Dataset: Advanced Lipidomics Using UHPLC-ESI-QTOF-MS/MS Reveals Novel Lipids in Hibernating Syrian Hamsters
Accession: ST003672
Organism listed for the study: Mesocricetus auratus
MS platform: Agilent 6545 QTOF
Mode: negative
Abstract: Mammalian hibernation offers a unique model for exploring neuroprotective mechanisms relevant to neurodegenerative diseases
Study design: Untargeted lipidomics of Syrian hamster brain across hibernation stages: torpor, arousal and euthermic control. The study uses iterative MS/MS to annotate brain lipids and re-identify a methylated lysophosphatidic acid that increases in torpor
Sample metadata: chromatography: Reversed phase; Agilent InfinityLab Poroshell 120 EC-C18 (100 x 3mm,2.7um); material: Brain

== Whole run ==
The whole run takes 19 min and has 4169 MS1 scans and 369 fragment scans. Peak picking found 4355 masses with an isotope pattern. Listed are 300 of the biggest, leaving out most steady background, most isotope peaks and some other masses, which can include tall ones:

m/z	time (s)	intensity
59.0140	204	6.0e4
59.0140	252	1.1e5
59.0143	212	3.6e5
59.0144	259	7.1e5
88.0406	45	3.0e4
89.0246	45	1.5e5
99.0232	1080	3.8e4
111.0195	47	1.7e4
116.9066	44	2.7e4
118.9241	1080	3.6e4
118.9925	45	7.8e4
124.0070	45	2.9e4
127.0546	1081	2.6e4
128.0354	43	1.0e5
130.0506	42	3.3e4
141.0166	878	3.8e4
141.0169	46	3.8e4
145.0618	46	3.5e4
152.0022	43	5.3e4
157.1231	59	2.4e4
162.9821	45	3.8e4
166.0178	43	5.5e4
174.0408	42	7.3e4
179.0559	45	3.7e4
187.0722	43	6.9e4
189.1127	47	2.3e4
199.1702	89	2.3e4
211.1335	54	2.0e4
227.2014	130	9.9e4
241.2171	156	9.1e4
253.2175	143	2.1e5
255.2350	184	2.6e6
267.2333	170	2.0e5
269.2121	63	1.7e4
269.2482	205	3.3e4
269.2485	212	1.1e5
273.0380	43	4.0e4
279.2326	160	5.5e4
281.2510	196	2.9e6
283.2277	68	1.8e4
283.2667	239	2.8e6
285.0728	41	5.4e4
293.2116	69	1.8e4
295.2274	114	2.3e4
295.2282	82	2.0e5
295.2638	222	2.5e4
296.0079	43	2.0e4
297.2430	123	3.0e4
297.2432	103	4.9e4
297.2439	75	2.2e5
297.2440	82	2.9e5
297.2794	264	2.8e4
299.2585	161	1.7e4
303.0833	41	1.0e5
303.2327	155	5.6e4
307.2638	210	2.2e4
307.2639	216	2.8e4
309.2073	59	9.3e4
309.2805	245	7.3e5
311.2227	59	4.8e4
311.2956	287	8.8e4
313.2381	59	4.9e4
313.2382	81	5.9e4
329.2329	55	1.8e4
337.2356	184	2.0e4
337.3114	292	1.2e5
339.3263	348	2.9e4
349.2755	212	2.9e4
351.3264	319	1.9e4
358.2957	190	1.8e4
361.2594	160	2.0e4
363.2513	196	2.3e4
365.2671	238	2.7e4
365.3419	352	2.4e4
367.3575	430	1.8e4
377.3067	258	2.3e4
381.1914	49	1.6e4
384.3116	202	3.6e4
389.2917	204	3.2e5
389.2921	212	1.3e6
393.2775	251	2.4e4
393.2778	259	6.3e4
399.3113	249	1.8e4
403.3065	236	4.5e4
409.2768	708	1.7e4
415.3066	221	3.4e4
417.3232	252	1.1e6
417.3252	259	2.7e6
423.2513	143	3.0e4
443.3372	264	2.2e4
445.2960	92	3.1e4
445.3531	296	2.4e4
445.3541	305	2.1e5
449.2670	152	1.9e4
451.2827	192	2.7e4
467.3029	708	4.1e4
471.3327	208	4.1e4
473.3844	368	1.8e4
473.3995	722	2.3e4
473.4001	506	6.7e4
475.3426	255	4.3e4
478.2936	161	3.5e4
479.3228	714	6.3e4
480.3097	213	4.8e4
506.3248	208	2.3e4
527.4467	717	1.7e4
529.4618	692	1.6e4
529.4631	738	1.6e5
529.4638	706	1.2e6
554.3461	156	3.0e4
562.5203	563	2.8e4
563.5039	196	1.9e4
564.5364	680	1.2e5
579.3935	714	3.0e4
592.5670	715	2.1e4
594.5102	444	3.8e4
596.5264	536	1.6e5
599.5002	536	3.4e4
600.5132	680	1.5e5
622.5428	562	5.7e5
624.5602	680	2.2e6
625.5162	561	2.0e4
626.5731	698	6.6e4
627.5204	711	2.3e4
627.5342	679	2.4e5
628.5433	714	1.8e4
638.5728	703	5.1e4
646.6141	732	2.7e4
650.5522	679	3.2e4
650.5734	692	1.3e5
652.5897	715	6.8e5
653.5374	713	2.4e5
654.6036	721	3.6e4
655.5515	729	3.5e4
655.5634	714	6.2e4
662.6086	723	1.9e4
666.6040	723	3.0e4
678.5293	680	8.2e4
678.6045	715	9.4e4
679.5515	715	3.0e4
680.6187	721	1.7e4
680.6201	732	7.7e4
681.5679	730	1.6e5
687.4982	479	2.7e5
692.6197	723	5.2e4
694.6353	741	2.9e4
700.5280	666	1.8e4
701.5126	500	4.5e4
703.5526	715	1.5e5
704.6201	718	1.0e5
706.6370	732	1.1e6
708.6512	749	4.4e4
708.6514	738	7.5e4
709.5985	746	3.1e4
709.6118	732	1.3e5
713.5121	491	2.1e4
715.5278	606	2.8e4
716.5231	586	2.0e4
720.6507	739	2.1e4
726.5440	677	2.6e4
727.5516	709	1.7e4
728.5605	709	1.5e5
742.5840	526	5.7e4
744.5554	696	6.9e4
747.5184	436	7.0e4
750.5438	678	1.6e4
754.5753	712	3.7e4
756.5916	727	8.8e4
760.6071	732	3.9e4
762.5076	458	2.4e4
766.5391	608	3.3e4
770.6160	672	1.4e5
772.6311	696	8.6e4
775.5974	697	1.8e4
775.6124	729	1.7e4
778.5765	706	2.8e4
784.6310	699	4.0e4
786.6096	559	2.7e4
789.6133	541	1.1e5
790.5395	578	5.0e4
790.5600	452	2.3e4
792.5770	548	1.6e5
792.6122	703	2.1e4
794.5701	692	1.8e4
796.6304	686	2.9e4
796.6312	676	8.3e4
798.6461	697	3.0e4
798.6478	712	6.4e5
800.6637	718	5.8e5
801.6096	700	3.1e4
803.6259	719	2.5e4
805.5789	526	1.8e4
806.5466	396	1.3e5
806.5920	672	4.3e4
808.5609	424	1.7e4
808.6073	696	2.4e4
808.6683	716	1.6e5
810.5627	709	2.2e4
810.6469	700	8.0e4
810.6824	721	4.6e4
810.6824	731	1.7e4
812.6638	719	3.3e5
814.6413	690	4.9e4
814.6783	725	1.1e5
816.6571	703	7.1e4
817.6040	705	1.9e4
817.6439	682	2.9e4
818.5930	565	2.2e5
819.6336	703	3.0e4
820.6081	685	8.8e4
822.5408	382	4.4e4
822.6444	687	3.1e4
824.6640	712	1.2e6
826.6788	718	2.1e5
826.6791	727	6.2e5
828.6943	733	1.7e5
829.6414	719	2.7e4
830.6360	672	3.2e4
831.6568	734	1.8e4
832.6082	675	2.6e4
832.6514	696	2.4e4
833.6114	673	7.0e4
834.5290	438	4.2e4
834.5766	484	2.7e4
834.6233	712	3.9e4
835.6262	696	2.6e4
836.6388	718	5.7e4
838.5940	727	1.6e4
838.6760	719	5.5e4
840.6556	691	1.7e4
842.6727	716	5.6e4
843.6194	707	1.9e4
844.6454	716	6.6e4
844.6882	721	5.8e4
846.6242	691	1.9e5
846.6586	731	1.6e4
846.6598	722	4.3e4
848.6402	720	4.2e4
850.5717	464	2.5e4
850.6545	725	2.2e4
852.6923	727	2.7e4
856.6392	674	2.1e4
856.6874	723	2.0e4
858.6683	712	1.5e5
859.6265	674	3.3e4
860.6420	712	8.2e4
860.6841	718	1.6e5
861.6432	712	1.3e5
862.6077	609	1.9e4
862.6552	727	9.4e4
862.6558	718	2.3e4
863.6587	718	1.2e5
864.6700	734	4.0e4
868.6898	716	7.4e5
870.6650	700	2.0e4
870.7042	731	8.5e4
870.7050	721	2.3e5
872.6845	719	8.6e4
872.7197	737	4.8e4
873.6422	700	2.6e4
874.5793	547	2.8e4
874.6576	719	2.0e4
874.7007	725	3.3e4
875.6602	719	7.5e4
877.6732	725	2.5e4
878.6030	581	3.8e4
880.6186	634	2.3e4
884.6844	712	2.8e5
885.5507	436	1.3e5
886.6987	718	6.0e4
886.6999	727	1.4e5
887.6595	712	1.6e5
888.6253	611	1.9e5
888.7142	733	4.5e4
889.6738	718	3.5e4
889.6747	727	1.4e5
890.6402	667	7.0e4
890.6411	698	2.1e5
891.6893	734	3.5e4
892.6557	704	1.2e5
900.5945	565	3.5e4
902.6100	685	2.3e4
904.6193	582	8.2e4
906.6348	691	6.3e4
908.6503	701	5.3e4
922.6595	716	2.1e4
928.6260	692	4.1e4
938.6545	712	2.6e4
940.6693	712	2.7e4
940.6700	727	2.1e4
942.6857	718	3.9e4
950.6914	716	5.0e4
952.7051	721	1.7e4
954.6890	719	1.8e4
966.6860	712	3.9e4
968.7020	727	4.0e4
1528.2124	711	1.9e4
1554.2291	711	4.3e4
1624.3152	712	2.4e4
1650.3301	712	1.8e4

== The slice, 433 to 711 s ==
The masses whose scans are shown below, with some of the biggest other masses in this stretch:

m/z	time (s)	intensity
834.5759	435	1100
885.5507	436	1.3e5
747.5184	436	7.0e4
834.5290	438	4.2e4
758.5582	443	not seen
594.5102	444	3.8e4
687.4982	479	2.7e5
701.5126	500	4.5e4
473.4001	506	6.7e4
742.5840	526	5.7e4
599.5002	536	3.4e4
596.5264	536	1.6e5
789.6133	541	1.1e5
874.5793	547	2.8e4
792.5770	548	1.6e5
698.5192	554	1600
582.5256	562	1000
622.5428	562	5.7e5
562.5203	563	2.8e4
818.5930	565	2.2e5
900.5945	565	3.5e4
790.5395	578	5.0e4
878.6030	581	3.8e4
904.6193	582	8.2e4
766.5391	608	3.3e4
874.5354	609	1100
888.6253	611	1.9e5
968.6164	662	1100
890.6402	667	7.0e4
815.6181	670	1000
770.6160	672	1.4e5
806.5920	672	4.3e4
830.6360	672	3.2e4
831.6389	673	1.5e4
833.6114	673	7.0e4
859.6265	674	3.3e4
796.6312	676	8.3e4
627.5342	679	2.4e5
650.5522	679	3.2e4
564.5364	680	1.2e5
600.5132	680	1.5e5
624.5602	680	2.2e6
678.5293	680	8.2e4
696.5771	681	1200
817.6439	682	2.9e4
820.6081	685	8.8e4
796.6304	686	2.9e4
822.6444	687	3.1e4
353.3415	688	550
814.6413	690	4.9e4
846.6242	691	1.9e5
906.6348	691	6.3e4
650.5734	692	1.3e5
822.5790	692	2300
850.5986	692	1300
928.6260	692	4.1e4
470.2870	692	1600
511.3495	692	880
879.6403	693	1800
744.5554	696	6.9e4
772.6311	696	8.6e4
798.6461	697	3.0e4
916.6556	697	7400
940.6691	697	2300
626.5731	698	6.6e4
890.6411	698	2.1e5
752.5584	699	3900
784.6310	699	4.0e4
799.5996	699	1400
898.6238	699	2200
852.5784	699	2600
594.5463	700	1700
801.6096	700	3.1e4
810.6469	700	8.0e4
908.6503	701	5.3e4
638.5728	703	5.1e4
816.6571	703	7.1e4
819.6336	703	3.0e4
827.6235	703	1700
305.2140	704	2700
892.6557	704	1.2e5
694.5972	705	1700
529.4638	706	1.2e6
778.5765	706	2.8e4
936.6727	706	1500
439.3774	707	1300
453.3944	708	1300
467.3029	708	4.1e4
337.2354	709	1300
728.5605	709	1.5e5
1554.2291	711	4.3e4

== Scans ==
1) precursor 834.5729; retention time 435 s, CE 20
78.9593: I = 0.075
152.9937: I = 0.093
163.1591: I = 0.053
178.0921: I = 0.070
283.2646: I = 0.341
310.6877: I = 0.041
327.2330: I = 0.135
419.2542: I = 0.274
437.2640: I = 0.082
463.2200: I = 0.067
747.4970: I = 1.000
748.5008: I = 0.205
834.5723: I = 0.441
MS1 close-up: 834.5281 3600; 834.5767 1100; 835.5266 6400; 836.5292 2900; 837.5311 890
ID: Tentative composition C44H84NO11S-. Confidence 0.59.
Peak assignments: 178.0921 = C7H16NO2S-; 283.2646 = C18H35O2-; 419.2542 = C28H35O3-; 834.5723 = precursor

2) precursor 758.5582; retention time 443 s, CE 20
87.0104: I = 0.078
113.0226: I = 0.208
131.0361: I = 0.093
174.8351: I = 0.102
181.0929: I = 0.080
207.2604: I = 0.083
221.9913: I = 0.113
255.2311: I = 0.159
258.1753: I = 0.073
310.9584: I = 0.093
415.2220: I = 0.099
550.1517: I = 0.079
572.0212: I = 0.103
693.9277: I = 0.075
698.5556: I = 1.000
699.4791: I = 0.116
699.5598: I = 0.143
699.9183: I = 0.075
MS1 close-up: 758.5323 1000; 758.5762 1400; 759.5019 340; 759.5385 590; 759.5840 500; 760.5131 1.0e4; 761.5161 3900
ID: Neutral losses: C3H9N to 699.4791. Fragments with one fitting formula: 87.0104 C3H3O3-.

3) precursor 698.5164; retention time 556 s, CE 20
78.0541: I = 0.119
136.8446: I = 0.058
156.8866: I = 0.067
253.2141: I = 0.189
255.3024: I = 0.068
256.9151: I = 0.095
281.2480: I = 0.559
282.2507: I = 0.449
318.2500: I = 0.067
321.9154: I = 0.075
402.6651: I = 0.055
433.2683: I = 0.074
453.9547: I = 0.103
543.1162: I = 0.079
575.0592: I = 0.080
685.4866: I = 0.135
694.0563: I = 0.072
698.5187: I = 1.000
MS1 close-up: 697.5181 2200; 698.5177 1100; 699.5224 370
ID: Fragments with one fitting formula: 78.0541 C2H8NO2-. Candidate ion formulas, none certain: C39H73NO7P- 0.46.

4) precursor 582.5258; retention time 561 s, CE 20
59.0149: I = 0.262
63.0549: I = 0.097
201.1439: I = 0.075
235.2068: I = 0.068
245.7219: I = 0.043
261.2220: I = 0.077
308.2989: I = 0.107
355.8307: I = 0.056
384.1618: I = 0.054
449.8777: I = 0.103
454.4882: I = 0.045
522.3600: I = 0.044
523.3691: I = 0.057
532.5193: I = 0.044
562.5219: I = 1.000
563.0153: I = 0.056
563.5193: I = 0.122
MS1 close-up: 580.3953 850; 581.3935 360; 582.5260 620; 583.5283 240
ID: Neutral losses: HF to 562.5219. Fragments with one fitting formula: 59.0149 C2H3O2-.

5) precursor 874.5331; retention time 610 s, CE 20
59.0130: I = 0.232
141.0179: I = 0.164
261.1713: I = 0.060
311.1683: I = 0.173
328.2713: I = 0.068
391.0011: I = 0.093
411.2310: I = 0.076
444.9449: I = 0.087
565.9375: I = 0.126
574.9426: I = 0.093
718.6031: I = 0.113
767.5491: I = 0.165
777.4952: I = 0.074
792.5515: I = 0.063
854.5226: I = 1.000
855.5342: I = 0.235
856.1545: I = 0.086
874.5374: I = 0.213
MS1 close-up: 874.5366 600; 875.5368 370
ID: Neutral losses: HF to 854.5226. Fragments with one fitting formula: 59.0130 C2H3O2-.

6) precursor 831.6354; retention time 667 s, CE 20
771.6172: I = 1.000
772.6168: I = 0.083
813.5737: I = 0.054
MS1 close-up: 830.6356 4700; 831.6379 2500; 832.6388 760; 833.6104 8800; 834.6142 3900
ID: A weak lead: HexCer 38:1;O3, C44H85NO9, [M+CH3COO]-. What was isolated is the M+1 isotope of that ion. Confidence 0.69.

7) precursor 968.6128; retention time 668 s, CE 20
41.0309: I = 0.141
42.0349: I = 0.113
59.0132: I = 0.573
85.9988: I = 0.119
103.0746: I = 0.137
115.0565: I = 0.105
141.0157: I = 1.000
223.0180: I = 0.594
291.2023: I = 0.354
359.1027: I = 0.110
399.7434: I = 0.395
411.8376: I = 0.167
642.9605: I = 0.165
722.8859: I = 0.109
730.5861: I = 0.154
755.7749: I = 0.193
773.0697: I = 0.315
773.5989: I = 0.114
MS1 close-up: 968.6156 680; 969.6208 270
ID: Fragments with one fitting formula: 59.0132 C2H3O2-, 42.0349 C2H4N-.

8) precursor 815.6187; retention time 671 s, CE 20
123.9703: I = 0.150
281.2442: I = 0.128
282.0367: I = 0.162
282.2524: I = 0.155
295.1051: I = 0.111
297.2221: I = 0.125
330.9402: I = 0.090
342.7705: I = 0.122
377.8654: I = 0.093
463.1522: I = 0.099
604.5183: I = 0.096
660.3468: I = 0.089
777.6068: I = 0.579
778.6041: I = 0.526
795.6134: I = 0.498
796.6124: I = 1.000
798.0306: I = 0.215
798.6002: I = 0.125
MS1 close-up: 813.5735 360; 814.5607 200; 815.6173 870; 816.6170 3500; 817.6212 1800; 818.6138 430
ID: Neutral losses: HF to 795.6134.

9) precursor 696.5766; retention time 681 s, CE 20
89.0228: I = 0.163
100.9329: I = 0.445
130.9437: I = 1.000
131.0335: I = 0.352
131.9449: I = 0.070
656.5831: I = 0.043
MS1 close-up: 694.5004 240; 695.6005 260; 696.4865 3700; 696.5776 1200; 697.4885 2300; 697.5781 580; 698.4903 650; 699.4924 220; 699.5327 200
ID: Tentative composition C41H78NO7-. This ion alone may not settle the call. Much of the strong signal is not assigned to this ion. The spectrum may be mixed.

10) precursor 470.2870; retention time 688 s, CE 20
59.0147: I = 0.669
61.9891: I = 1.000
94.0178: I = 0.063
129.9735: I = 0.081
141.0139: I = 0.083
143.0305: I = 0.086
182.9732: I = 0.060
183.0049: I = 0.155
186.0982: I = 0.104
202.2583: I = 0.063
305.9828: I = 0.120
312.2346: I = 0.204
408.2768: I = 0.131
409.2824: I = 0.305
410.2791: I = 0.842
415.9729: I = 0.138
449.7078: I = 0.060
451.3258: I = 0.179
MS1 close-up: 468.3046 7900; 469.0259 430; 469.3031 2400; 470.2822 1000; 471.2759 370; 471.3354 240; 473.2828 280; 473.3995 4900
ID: Fragments with one fitting formula: 59.0147 C2H3O2-. Candidate ion formulas, none certain: C23H40N3O7- 0.14.

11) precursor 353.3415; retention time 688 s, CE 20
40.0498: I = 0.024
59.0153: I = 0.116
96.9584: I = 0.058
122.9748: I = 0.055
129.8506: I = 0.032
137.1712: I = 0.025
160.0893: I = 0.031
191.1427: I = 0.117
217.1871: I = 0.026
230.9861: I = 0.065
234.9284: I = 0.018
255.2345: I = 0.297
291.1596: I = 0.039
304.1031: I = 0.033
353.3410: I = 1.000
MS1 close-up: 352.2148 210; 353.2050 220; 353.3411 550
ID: Fragments with one fitting formula: 59.0153 C2H3O2-. Candidate ion formulas, none certain: C23H45O2- 0.49.

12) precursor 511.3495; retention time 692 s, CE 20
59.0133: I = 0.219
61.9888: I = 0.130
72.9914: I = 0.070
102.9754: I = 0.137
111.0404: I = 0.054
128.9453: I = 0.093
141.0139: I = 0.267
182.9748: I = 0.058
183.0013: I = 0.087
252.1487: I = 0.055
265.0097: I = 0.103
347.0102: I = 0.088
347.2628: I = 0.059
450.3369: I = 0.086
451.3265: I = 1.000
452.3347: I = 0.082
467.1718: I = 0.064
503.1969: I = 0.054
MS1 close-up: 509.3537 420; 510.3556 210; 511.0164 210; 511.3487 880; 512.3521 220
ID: Neutral losses: C2H4O2 to 451.3265. Fragments with one fitting formula: 72.9914 C2HO3-, 59.0133 C2H3O2-. Candidate ion formulas, none certain: C24H52N2O7P- 0.08.

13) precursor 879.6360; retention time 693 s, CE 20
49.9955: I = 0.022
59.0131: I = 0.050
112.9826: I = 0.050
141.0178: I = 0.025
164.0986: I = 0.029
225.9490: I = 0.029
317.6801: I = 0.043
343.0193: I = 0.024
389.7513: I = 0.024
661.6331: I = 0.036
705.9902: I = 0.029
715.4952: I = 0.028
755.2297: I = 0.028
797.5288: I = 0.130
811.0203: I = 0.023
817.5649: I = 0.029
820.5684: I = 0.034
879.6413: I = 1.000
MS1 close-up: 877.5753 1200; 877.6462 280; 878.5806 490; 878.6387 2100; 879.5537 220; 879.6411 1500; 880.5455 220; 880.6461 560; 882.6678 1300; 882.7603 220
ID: Neutral losses: C3H9N to 820.5684. Fragments with one fitting formula: 59.0131 C2H3O2-.

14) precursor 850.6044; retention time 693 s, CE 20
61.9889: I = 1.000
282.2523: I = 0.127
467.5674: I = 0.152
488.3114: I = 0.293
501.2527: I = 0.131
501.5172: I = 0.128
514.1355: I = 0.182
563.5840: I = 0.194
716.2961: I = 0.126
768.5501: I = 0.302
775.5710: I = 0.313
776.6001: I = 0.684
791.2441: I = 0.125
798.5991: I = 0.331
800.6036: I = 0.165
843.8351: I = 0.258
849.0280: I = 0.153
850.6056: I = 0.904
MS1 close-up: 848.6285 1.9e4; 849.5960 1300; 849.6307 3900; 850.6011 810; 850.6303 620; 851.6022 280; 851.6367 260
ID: Neutral losses: C2H2O3 to 776.6001, C2H5NO2 to 775.5710.

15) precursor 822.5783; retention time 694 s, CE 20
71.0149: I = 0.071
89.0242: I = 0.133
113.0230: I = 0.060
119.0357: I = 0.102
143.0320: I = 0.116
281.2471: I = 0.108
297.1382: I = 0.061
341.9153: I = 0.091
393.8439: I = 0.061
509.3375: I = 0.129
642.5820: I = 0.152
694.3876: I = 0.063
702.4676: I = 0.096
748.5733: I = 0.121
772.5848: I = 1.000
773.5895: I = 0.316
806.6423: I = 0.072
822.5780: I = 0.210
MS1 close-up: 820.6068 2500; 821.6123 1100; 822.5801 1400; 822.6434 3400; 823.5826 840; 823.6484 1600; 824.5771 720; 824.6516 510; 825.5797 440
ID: Fragments with one fitting formula: 71.0149 C3H3O2-. The spectrum may be mixed.

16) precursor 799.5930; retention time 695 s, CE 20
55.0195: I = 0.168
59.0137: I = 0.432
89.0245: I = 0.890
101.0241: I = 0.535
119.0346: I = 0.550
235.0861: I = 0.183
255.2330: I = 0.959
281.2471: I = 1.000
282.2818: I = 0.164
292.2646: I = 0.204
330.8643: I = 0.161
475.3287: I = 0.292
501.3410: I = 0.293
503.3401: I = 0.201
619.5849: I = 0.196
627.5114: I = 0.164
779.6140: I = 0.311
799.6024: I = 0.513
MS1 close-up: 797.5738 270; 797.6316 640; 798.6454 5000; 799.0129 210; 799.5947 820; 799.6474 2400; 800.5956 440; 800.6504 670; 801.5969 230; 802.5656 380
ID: Fragments with one fitting formula: 59.0137 C2H3O2-, 55.0195 C3H3O-. The spectrum may be mixed.

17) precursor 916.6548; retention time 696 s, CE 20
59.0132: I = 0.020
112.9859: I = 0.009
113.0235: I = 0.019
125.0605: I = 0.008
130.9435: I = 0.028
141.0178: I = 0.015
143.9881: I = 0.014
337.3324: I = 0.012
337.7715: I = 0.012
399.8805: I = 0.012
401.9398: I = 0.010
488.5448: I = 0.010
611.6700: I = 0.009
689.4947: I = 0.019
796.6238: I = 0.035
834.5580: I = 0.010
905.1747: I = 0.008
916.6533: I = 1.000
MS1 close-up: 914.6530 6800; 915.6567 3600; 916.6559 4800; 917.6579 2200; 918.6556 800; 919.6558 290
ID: Fragments with one fitting formula: 59.0132 C2H3O2-.

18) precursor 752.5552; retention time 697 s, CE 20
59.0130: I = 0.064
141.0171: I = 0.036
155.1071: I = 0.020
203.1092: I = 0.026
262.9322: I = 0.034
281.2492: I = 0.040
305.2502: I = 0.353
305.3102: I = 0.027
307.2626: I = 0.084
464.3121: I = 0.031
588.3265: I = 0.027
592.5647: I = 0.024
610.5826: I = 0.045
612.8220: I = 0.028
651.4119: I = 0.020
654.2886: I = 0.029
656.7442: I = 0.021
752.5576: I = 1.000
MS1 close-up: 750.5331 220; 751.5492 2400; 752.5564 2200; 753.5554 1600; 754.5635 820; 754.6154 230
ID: Tentative composition C43H79NO7P-. Confidence 0.57.
Peak assignments: 59.0130 = C2H3O2-; 155.1071 = C9H15O2-; 203.1092 = C13H15O2-; 281.2492 = C18H33O2-; 305.2502 = C20H33O2-; 307.2626 = C20H35O2-; 464.3121 = C23H47NO6P-; 752.5576 = precursor

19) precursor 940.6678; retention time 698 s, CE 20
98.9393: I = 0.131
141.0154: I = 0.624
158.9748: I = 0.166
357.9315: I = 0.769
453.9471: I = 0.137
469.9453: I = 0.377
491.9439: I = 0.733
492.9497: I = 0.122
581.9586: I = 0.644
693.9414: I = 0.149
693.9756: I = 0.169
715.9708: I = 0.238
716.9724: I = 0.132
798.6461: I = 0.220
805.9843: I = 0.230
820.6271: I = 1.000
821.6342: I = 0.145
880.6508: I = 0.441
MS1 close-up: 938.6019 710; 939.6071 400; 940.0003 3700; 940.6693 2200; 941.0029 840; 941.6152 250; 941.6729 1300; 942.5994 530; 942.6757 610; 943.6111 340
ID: Neutral losses: C2H4O2 to 880.6508. The spectrum may be mixed.

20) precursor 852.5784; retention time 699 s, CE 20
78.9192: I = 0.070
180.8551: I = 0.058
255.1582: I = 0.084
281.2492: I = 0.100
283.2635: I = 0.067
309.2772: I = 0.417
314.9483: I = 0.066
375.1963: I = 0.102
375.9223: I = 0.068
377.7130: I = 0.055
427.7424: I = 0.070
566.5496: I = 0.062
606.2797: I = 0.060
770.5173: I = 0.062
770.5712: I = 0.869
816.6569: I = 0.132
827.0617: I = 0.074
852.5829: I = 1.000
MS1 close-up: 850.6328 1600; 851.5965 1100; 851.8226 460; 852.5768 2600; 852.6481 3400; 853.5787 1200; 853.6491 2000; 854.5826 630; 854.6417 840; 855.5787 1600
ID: C47H83NO10P-; most likely C46H82NO8P as [M+HCOO]-. No structure assigned. Confidence 0.74. Class: Glycerophospholipids. The spectrum may be mixed.
Peak assignments: 255.1582 = C14H23O4-; 281.2492 = C18H33O2-; 283.2635 = C18H35O2-; 309.2772 = C20H37O2-; 566.5496 = C36H72NO3-; 852.5829 = precursor

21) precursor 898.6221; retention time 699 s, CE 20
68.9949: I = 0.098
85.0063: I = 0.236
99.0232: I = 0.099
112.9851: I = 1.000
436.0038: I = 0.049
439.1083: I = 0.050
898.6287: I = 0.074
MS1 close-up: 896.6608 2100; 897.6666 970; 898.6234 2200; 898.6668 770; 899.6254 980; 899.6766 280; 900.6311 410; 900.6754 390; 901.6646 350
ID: A weak lead: HexCer 39:1;O3, C45H87NO9, [M+CF3COO]-. This ion alone may not settle the call. Confidence 0.67.
Peak assignments: 68.9949 = CF3-; 112.9851 = C2F3O2-; 898.6287 = precursor

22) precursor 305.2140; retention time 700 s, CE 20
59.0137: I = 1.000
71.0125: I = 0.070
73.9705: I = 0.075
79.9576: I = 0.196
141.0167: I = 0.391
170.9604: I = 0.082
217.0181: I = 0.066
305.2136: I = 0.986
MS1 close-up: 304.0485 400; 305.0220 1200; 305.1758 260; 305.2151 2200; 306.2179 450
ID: Fragments with one fitting formula: 71.0125 C3H3O2-, 59.0137 C2H3O2-.

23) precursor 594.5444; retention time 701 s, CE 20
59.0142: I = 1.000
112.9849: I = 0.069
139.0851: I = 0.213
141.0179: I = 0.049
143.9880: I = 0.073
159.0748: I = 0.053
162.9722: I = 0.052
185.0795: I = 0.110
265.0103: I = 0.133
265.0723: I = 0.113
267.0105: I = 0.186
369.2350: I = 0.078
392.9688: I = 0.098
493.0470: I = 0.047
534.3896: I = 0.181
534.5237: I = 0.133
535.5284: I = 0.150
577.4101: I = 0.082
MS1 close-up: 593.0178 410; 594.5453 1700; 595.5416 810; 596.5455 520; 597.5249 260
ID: Neutral losses: C2H4O2 to 534.5237. Fragments with one fitting formula: 59.0142 C2H3O2-.

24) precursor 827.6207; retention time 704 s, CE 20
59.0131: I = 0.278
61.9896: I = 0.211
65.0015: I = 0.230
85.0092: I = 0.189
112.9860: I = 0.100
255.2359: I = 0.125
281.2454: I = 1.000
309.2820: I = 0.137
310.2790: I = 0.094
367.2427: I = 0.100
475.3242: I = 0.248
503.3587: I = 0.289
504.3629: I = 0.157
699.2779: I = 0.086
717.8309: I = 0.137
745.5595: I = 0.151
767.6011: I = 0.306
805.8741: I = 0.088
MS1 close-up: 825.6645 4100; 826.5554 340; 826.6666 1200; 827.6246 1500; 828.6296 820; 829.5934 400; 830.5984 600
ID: Neutral losses: C2H4O2 to 767.6011. Fragments with one fitting formula: 59.0131 C2H3O2-.

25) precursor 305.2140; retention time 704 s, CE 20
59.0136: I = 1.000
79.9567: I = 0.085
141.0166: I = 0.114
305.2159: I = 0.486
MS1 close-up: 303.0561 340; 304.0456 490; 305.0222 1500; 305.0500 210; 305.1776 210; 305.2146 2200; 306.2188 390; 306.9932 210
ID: Fragments with one fitting formula: 59.0136 C2H3O2-. Candidate ion formulas, none certain: C19H29O3- 0.60; C16H33O3S- 0.14. Top candidate: [M-H]- of C19H30O3.

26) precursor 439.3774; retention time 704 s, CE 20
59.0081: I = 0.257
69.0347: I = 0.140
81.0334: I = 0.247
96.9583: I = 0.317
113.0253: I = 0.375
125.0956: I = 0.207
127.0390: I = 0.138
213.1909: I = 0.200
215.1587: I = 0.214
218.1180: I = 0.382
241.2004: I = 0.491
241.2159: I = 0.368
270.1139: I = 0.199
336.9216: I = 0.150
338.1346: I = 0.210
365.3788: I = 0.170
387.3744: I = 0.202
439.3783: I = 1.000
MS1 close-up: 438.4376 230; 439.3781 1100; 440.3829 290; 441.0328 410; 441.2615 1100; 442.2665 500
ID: Neutral losses: C2H2O3 to 365.3788. Fragments with one fitting formula: 113.0253 C5H5O3-. Possible markers: 113.0253 (hexuronic acid or hexose fragment).

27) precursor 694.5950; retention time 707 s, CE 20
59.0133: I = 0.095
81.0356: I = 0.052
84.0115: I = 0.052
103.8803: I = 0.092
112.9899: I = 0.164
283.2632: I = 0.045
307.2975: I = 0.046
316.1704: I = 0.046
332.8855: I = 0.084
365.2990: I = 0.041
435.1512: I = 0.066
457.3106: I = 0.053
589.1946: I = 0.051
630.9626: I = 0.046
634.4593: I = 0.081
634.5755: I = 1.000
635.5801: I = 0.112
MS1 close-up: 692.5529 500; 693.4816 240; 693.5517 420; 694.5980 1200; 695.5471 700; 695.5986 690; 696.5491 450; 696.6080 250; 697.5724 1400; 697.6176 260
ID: Neutral losses: C2H4O2 to 634.5755. Fragments with one fitting formula: 59.0133 C2H3O2-.

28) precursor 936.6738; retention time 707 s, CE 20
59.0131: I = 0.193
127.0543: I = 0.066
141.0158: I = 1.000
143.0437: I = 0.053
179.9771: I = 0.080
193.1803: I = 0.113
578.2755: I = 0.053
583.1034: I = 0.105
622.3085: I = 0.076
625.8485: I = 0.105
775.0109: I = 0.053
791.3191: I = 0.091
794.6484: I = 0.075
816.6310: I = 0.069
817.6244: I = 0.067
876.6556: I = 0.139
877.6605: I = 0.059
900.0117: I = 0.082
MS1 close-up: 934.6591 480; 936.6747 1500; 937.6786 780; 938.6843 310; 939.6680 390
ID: Tentative composition C51H95NNaO12-. This ion alone may not settle the call. Confidence 0.51.
Peak assignments: 59.0131 = C2H3O2-; 141.0158 = C4H6NaO4-

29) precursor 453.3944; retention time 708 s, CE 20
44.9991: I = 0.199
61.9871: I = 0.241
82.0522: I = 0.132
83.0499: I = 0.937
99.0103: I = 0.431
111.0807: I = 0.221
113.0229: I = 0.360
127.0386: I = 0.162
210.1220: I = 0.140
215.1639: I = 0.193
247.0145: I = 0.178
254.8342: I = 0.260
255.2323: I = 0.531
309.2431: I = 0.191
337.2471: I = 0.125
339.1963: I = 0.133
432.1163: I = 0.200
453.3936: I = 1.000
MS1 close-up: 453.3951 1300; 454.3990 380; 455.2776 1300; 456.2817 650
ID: Tentative composition C28H53O4-. Confidence 0.56. Class: Fatty Acyls.
Peak assignments: 44.9991 = CHO2-; 83.0499 = C5H7O-; 99.0103 = C4H3O3-; 111.0807 = C7H11O-; 113.0229 = C5H5O3-; 127.0386 = C6H7O3-; 215.1639 = C12H23O3-; 255.2323 = C16H31O2-; 309.2431 = C19H33O3-; 453.3936 = precursor

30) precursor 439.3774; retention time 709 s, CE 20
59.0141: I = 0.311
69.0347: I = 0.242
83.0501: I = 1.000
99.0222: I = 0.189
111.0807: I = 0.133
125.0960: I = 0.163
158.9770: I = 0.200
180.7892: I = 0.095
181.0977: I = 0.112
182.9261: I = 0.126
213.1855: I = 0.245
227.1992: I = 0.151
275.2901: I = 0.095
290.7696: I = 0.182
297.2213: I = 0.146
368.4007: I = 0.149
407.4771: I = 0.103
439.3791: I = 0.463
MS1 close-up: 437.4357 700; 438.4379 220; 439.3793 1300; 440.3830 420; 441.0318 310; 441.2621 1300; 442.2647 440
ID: Candidate ion formulas, none certain: C27H51O4- 0.78. Top candidate: [M-H]- of C27H52O4. Assuming C27H51O4-: peaks explained: 227.1992 C14H27O2-, 213.1855 C13H25O2-, 125.0960 C8H13O-, 111.0807 C7H11O-, 83.0501 C5H7O-, 69.0347 C4H5O-, 59.0141 C2H3O2-.

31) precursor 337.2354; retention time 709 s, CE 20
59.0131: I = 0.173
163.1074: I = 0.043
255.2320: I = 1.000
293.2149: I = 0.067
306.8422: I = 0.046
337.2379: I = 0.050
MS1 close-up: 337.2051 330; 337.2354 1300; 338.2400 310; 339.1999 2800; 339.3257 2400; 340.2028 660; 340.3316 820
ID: Fragments with one fitting formula: 59.0131 C2H3O2-. Candidate ion formulas, none certain: C20H33O4- 0.29.

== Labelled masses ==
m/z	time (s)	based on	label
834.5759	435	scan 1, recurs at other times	tentatively C44H84NO11S- (perhaps background, or a peak's tail)
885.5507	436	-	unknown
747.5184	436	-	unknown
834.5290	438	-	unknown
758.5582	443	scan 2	unknown
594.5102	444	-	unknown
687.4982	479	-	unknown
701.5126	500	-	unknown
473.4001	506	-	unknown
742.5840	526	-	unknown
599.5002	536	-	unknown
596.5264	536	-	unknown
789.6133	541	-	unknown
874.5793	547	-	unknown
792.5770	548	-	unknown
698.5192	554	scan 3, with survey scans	probably an isotope peak of 697.5166
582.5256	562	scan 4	unknown
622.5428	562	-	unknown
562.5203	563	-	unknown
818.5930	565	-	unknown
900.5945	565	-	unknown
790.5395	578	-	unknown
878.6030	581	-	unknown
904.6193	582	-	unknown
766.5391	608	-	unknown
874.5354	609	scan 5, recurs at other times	unknown (perhaps background, or a peak's tail)
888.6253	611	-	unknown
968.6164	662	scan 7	unknown
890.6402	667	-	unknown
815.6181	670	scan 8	unknown
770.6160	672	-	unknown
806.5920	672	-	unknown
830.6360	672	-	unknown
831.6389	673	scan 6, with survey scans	probably an isotope peak of 830.6360
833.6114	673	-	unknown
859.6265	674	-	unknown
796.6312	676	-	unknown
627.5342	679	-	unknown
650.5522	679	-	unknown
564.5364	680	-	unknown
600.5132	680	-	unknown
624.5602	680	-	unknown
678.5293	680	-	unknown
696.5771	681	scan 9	tentatively C41H78NO7- (the spectrum may be mixed)
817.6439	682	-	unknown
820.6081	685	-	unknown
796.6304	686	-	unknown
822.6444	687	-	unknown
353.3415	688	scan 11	unknown
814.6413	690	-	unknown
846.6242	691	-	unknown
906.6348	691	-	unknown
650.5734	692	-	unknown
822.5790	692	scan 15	unknown
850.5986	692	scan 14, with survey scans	probably an isotope peak of 849.5966
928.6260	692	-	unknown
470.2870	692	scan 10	unknown
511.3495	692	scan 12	unknown
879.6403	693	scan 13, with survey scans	probably an isotope peak of 878.6389
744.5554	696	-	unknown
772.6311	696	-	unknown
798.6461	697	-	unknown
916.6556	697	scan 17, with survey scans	probably an isotope peak of 914.6535
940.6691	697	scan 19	unknown
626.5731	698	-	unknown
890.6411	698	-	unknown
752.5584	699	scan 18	tentatively C43H79NO7P-
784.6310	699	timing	probably [M-H]- of the molecule that gives 898.6238 (tentatively HexCer 39:1;O3)
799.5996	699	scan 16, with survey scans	probably an isotope peak of 798.6019
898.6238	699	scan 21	tentatively HexCer 39:1;O3, C45H87NO9 [M+CF3COO]-
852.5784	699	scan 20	probably C46H82NO8P [M+HCOO]- (the spectrum may be mixed)
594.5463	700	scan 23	unknown
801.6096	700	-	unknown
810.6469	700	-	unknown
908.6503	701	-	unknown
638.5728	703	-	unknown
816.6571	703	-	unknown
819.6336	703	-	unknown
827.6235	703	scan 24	unknown
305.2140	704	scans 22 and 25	unknown
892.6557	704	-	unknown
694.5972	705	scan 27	unknown
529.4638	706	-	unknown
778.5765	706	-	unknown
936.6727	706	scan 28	tentatively C51H95NNaO12-
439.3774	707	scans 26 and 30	unknown
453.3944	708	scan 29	tentatively C28H53O4-
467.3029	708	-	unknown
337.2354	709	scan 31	unknown
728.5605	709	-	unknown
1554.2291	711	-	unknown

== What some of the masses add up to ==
- At 699 s, 2 masses probably come from one molecule, tentatively HexCer 39:1;O3 (C45H87NO9): 898.6238 [M+CF3COO]- and 784.6310 [M-H]-.